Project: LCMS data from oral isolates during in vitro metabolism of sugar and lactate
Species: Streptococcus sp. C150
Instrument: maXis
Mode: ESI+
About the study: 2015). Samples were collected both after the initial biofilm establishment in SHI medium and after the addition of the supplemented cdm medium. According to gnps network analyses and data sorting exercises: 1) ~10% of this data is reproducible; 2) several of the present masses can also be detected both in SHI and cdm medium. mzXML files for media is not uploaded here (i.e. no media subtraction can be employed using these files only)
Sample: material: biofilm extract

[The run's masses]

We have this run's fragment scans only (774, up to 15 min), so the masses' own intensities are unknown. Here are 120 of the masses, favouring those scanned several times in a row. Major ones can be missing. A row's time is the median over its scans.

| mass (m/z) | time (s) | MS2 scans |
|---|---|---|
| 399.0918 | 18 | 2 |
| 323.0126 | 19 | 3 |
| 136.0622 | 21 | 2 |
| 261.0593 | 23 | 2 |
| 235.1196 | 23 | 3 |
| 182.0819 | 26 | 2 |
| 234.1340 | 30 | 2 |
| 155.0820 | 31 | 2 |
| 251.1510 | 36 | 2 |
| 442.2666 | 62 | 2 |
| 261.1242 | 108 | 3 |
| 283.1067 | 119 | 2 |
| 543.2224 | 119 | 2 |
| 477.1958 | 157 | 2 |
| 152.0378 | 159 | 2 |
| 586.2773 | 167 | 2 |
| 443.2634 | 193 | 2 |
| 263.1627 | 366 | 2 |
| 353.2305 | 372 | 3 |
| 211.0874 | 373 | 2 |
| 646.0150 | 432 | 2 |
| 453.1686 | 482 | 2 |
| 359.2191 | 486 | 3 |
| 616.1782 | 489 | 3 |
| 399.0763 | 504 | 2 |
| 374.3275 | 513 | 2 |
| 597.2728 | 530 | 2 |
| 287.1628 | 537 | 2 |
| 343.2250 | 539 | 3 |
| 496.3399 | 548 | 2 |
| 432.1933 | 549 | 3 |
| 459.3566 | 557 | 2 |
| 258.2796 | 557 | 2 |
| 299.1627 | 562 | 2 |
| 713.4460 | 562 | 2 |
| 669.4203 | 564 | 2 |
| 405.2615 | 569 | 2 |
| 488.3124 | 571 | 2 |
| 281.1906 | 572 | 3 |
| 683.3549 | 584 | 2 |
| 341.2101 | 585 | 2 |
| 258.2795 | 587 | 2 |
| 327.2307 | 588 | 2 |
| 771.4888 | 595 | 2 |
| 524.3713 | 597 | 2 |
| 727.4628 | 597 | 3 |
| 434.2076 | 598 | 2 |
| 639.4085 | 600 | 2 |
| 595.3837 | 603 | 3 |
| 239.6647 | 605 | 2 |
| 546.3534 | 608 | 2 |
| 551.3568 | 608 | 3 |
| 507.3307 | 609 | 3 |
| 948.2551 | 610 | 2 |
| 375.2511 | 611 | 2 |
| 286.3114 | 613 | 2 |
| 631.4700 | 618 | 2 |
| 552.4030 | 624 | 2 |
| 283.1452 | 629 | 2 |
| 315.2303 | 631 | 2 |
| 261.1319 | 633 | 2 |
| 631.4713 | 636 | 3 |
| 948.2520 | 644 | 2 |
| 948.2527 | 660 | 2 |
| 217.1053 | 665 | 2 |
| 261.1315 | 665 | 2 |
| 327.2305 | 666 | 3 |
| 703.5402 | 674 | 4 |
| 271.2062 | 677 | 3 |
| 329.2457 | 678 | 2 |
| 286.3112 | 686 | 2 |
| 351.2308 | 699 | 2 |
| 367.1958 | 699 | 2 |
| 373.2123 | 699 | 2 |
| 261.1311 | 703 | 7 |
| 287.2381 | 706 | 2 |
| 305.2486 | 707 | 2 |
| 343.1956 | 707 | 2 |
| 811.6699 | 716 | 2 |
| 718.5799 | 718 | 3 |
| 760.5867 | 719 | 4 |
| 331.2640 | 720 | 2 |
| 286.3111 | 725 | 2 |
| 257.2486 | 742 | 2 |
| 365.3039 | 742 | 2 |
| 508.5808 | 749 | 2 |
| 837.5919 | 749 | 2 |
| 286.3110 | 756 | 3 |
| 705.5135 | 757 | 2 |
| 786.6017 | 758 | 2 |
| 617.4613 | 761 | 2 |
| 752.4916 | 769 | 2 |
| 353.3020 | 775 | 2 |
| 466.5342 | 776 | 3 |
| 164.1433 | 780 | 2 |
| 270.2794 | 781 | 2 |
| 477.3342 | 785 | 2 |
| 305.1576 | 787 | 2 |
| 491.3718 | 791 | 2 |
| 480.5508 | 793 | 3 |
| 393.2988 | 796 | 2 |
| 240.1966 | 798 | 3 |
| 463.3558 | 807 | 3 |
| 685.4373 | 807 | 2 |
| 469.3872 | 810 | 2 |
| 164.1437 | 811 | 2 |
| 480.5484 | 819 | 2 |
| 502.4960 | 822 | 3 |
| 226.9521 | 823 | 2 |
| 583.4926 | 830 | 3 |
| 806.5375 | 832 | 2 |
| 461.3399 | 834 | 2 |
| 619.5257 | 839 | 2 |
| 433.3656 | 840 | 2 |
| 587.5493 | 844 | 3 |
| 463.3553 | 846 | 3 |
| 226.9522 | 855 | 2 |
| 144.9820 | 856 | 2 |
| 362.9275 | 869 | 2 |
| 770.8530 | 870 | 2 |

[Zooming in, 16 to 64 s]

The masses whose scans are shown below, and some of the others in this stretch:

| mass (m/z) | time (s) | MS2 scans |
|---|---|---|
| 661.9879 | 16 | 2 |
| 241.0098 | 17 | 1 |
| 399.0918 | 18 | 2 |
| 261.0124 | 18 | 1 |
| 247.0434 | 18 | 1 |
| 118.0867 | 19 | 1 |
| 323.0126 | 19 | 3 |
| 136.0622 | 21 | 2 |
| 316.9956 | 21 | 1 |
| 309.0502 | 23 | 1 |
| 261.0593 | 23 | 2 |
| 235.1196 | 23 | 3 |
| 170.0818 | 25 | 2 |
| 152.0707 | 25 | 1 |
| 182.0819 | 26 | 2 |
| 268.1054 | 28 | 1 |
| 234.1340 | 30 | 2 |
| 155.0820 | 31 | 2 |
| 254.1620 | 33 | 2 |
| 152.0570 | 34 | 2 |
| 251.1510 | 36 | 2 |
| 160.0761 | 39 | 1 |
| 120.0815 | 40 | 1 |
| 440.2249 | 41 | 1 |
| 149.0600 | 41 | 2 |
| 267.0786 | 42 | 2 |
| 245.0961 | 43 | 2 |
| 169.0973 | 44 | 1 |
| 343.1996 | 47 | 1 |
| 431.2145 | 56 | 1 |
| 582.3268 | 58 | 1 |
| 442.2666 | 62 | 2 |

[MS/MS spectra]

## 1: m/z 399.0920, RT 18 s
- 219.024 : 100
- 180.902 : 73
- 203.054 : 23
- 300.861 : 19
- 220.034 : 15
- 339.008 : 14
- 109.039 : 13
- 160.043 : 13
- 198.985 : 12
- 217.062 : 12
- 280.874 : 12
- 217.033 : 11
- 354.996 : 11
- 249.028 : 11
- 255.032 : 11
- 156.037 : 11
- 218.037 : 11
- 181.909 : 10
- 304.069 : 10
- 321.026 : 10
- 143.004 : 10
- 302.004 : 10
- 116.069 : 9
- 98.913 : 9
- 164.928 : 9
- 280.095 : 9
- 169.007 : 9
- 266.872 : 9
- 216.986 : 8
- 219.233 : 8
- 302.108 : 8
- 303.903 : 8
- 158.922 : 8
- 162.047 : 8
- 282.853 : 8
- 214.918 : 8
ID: Precursor loses C6H12O6 to 219.024. Fragments with one fitting formula: 116.069 C5H10NO2+. Formula: undetermined. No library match.

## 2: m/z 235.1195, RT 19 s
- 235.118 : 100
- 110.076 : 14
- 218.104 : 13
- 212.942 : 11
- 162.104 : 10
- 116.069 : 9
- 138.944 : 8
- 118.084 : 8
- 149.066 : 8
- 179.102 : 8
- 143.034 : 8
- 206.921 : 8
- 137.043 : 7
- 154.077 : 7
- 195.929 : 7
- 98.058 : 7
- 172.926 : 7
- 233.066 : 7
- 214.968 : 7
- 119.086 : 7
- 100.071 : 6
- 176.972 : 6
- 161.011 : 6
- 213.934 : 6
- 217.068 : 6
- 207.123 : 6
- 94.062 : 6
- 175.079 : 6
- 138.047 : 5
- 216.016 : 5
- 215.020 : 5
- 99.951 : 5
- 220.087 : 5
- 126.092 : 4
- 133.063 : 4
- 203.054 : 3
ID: Tentative composition C11H15N4O2+.

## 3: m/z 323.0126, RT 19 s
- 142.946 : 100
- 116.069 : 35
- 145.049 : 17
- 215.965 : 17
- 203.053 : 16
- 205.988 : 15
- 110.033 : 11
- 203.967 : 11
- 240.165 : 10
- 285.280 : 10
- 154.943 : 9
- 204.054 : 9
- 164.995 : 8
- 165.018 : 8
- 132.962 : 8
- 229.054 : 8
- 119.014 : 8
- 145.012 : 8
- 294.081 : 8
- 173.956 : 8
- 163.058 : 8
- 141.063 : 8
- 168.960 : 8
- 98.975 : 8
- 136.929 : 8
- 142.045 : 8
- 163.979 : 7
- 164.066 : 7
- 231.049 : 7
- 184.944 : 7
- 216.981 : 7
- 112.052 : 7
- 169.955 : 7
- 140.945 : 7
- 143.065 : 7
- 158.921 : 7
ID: Precursor loses C6H12O6 to 142.946. Fragments with one fitting formula: 116.069 C5H10NO2+. Formula: undetermined. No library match.

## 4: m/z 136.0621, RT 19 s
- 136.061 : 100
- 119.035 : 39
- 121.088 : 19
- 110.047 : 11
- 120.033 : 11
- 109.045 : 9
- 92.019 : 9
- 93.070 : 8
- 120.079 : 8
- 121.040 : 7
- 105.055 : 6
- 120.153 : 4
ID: Tentative composition C5H6N5+.

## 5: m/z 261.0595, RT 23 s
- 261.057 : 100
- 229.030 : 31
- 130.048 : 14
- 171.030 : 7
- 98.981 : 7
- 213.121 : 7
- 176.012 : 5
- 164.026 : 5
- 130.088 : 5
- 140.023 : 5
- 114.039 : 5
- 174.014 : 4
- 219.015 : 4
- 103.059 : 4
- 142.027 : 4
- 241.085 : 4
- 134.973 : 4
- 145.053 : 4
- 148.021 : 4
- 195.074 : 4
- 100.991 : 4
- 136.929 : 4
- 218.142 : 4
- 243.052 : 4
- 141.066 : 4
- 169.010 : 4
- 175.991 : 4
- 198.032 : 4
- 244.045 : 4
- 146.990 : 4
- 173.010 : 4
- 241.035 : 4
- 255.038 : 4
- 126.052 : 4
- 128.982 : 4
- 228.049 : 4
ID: Precursor loses CH4O to 229.030. Formula: undetermined. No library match.

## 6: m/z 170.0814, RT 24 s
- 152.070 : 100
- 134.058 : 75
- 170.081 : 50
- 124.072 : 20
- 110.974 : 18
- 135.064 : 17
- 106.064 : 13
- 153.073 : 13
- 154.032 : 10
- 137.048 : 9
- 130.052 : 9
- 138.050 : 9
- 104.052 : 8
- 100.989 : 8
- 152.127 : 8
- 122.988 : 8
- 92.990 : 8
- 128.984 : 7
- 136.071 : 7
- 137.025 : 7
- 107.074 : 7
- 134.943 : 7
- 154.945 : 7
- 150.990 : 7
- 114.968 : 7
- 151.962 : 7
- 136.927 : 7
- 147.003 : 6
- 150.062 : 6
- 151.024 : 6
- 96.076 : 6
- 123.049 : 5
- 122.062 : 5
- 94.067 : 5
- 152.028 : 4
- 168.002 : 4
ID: Ion C8H12NO3+, likely [M+H]+ of C8H11NO3; structure open.
Structure candidates for C8H11NO3 [M+H]+, most likely first: 0.25 pyridoxine, Cc1ncc(CO)c(CO)c1O | 0.06 2,5-bis(hydroxymethyl)-4-methylpyridin-3-ol, Cc1c(CO)cnc(CO)c1O | 0.03 O=C(O)C1=CCN2CCC(O)C12 | 0.66 something else
Peak assignments: 106.064 = C7H8N+ | 134.058 = C8H8NO+ | 152.070 = C8H10NO2+ | 170.081 = C8H12NO3+ (precursor)

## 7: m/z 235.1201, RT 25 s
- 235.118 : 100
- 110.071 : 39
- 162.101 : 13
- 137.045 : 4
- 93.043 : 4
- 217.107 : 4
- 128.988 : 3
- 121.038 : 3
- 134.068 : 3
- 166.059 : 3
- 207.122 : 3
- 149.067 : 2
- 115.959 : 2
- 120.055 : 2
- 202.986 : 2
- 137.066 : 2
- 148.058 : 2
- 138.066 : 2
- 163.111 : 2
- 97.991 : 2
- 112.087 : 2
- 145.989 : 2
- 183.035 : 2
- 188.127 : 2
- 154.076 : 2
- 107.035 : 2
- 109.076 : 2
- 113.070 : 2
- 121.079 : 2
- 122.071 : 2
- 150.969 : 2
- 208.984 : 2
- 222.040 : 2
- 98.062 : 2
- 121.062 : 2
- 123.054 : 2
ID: [M+H]+ of C11H14N4O2; best candidate, uncertain: Cyclo(his-pro), O=C1C(Cc2cnc[nH]2)N=C(O)C2CCCN12. Likely class: Carboxylic acids and derivatives.
Structure candidates for C11H14N4O2 [M+H]+, most likely first: 0.61 Cyclo(his-pro), O=C1C(Cc2cnc[nH]2)N=C(O)C2CCCN12 | 0.39 something else
Peak assignments: 93.043 = C5H5N2+ | 107.035 = C4H3N4+ | 109.076 = C6H9N2+ | 110.071 = C5H8N3+ | 112.087 = C5H10N3+ | 113.070 = C5H9N2O+ | 120.055 = C6H6N3+ | 121.038 = C6H5N2O+ | 122.071 = C6H8N3+ | 123.054 = C6H7N2O+ | 137.045 = C5H5N4O+ | 138.066 = C6H8N3O+ | 162.101 = C9H12N3+ | 166.059 = C7H8N3O2+ | 207.122 = C10H15N4O+ | 217.107 = C11H13N4O+ | 235.118 = C11H15N4O2+ (precursor)

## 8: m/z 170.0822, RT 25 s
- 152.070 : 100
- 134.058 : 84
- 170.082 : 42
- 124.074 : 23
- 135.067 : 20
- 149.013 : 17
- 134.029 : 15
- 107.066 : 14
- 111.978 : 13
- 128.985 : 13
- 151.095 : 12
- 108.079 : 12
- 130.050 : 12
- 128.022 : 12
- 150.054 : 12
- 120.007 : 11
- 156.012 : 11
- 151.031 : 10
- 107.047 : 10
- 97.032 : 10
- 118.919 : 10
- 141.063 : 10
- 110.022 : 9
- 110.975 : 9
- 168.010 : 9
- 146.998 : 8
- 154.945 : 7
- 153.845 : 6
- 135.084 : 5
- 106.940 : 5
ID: Ion C8H12NO3+, likely [M+H]+ of C8H11NO3; structure open.

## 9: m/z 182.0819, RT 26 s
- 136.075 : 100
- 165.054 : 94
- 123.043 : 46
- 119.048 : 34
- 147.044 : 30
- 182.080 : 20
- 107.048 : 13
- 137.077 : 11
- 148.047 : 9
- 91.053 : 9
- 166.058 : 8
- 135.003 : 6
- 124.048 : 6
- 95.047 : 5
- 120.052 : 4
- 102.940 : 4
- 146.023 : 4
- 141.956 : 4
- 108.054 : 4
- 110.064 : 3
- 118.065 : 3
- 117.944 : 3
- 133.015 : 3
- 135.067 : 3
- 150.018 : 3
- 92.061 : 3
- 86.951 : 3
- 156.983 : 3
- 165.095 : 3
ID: Composition C9H12NO3+; not identified further.
Peak assignments: 91.053 = C7H7+ | 107.048 = C7H7O+ | 119.048 = C8H7O+ | 123.043 = C7H7O2+ | 136.075 = C8H10NO+ | 147.044 = C9H7O2+ | 165.054 = C9H9O3+ | 182.080 = C9H12NO3+ (precursor)

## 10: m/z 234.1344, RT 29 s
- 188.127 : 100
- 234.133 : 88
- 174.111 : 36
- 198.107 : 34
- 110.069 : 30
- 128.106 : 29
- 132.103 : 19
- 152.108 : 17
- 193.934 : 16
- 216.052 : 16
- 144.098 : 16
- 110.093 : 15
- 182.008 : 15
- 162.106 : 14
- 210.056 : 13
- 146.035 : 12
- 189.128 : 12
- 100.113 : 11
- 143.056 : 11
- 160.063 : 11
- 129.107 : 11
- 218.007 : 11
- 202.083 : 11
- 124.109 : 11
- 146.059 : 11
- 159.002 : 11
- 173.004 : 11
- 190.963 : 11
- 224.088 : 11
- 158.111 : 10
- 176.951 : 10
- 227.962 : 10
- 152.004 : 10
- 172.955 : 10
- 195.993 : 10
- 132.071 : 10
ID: Tentative composition C10H20NO5+. Some main peaks are unassigned, so the spectrum may be mixed.

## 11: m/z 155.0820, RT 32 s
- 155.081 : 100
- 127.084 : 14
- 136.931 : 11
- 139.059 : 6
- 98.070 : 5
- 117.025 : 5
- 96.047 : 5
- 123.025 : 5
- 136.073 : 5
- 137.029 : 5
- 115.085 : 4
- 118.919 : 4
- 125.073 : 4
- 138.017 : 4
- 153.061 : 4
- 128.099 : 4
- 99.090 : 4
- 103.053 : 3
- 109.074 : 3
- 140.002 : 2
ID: Tentative composition C7H11N2O2+. A better scan would help confirm this.

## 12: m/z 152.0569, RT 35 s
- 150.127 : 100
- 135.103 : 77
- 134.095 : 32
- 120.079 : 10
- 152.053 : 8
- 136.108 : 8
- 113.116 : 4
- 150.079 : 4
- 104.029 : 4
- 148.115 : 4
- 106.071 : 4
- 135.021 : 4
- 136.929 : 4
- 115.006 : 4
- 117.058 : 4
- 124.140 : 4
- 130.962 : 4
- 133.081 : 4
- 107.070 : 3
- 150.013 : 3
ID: Composition C5H6N5O+; not identified further. A better scan would help confirm this. Some main peaks are unassigned, so the spectrum may be mixed.

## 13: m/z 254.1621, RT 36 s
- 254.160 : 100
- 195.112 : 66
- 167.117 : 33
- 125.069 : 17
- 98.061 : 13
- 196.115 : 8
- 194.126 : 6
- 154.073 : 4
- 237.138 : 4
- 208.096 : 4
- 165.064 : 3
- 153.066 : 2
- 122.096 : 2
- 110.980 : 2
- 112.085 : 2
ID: [M+H]+ of C11H19N5O2; a weak lead is Verpacamide A, NC(N)=NCCCC1NC(=O)C2CCCN2C1=O or something close to it. Likely class: Carboxylic acids and derivatives.
Peak assignments: 98.061 = C5H8NO+ | 154.073 = C5H8N5O+ | 167.117 = C9H15N2O+ | 194.126 = C10H16N3O+ | 195.112 = C10H15N2O2+

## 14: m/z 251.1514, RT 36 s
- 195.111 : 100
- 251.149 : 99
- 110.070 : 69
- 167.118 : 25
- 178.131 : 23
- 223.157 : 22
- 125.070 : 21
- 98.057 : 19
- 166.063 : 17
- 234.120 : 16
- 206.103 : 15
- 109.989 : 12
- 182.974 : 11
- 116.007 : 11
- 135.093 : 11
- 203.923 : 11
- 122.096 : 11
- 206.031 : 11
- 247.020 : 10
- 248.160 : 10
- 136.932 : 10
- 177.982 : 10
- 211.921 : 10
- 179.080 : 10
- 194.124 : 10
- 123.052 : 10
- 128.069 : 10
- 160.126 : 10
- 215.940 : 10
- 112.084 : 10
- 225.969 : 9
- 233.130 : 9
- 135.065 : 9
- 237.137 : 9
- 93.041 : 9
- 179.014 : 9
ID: Ion C12H19N4O2+, likely [M+H]+ of C12H18N4O2; structure open. A better scan would help confirm this.
Structure candidates for C12H18N4O2 [M+H]+, most likely first: 0.30 Cyclo(histidyl-leucyl), CC(C)CC1NC(=O)C(Cc2cnc[nH]2)NC1=O | 0.70 something else
Peak assignments: 110.070 = C5H8N3+ | 122.096 = C8H12N+ | 125.070 = C6H9N2O+ | 128.069 = C6H10NO2+ | 135.065 = C6H7N4+ | 135.093 = C8H11N2+ | 167.118 = C9H15N2O+ | 179.080 = C9H11N2O2+ | 195.111 = C10H15N2O2+ | 223.157 = C11H19N4O+ | 234.120 = C12H16N3O2+ | 251.149 = C12H19N4O2+ (precursor)

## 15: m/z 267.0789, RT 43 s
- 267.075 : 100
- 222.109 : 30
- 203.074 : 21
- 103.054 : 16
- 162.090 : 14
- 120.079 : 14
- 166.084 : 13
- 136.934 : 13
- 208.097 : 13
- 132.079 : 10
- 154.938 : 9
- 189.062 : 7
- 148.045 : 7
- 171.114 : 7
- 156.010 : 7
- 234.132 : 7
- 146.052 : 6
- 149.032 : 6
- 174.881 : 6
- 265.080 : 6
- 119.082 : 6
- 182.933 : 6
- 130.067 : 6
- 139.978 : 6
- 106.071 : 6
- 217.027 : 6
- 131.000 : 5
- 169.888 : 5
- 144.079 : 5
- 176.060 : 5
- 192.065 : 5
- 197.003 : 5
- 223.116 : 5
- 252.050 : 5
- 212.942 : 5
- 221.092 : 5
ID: Tentative composition C10H16N2NaO3S+. A better scan would help confirm this.
Structure candidates for C10H16N2O3S [M+Na]+, most likely first: 0.26 Cyclo(L-Pro-OMet), C[S+]([O-])CCC1NC(=O)C2CCCN2C1=O | 0.74 something else
Peak assignments: 103.054 = C8H7+ | 130.067 = C6H12NS+ | 166.084 = C7H13NNaO2+ | 189.062 = C8H10N2NaO2+ | 192.065 = C8H11NNaO3+ | 203.074 = C9H15O3S+ | 221.092 = C9H14N2NaO3+ | 267.075 = C10H16N2NaO3S+ (precursor)

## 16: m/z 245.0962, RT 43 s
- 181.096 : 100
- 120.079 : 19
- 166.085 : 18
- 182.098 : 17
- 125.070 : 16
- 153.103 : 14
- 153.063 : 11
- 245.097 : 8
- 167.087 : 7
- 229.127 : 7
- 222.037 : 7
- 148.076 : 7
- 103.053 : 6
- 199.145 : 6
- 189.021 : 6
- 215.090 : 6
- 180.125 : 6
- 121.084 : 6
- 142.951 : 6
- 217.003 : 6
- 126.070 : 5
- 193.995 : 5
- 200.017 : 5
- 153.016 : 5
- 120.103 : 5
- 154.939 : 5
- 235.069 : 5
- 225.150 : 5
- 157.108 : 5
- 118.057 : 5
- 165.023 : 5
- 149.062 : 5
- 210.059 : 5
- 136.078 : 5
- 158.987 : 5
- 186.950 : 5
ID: Ion C10H17N2O3S+, likely [M+H]+ of C10H16N2O3S; structure open. A better scan would help confirm this.
Structure candidates for C10H16N2O3S [M+H]+, most likely first: 0.17 Cyclo(L-Pro-OMet), C[S+]([O-])CCC1NC(=O)C2CCCN2C1=O | 0.03 CS(=O)CCN1CC(=O)N2CCCC2C1=O | 0.80 something else
Peak assignments: 103.053 = C8H7+ | 120.079 = C8H10N+ | 120.103 = C5H14NO2+ | 125.070 = C6H9N2O+ | 136.078 = C5H14NOS+ | 148.076 = C9H10NO+ | 149.062 = C6H13O2S+ | 153.103 = C8H13N2O+ | 158.987 = C4H3N2O3S+ | 166.085 = C9H12NO2+ | 181.096 = C9H13N2O2+ | 210.059 = C10H12NO2S+ | 245.097 = C10H17N2O3S+ (precursor)

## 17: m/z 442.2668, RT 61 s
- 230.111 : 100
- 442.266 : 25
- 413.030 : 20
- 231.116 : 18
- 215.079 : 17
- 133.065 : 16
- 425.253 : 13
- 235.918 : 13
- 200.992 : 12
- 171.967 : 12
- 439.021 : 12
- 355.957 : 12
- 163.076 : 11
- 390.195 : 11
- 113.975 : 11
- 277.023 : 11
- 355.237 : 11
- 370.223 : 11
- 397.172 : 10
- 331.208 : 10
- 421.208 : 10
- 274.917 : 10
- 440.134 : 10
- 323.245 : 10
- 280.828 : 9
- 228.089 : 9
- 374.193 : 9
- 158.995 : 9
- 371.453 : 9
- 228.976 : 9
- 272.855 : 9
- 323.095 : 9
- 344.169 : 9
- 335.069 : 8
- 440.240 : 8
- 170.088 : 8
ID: Composition C20H36N5O6+; not identified further. A better scan would help confirm this.

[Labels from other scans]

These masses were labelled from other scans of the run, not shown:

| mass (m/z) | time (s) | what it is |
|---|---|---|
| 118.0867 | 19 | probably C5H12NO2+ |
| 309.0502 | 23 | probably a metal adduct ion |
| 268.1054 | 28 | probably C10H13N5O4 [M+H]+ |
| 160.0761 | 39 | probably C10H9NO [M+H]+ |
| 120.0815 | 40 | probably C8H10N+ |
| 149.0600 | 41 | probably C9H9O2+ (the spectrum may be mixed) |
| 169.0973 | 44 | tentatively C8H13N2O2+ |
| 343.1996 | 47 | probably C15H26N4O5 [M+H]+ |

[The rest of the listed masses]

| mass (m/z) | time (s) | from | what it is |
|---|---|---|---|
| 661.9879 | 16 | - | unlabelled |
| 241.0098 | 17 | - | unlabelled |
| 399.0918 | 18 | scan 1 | unlabelled |
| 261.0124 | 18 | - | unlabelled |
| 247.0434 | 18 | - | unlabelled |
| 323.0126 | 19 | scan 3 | unlabelled |
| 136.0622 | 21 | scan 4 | tentatively C5H6N5+ |
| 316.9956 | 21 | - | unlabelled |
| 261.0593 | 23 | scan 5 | unlabelled |
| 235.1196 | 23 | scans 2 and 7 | tentatively Cyclo(his-pro), C11H14N4O2 [M+H]+ |
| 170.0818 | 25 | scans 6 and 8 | probably C8H11NO3 [M+H]+ |
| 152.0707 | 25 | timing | probably [M+H-H2O]+ of the molecule that gives 170.0818 (C8H11NO3) |
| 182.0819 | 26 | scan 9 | C9H12NO3+ |
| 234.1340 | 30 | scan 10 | tentatively C10H20NO5+ (the spectrum may be mixed) |
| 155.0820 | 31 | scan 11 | tentatively C7H11N2O2+ |
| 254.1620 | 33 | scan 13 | tentatively Verpacamide A or an isomer, C11H19N5O2 [M+H]+ |
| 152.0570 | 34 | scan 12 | probably C5H6N5O+ (the spectrum may be mixed) |
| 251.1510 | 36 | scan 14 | probably C12H18N4O2 [M+H]+ |
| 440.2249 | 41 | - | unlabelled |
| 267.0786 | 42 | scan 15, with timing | probably [M+Na]+ of the molecule that gives 245.0961 (C10H16N2O3S) |
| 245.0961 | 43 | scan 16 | probably C10H16N2O3S [M+H]+ |
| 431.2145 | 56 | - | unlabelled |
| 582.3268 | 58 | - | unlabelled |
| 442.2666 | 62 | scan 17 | probably C20H36N5O6+ |

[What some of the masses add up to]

- At 25 s, 2 masses probably come from one molecule, C8H11NO3: 170.0818 [M+H]+ and 152.0707 [M+H-H2O]+.
- At 43 s, 2 masses probably come from one molecule, C10H16N2O3S: 245.0961 [M+H]+ and 267.0786 [M+Na]+.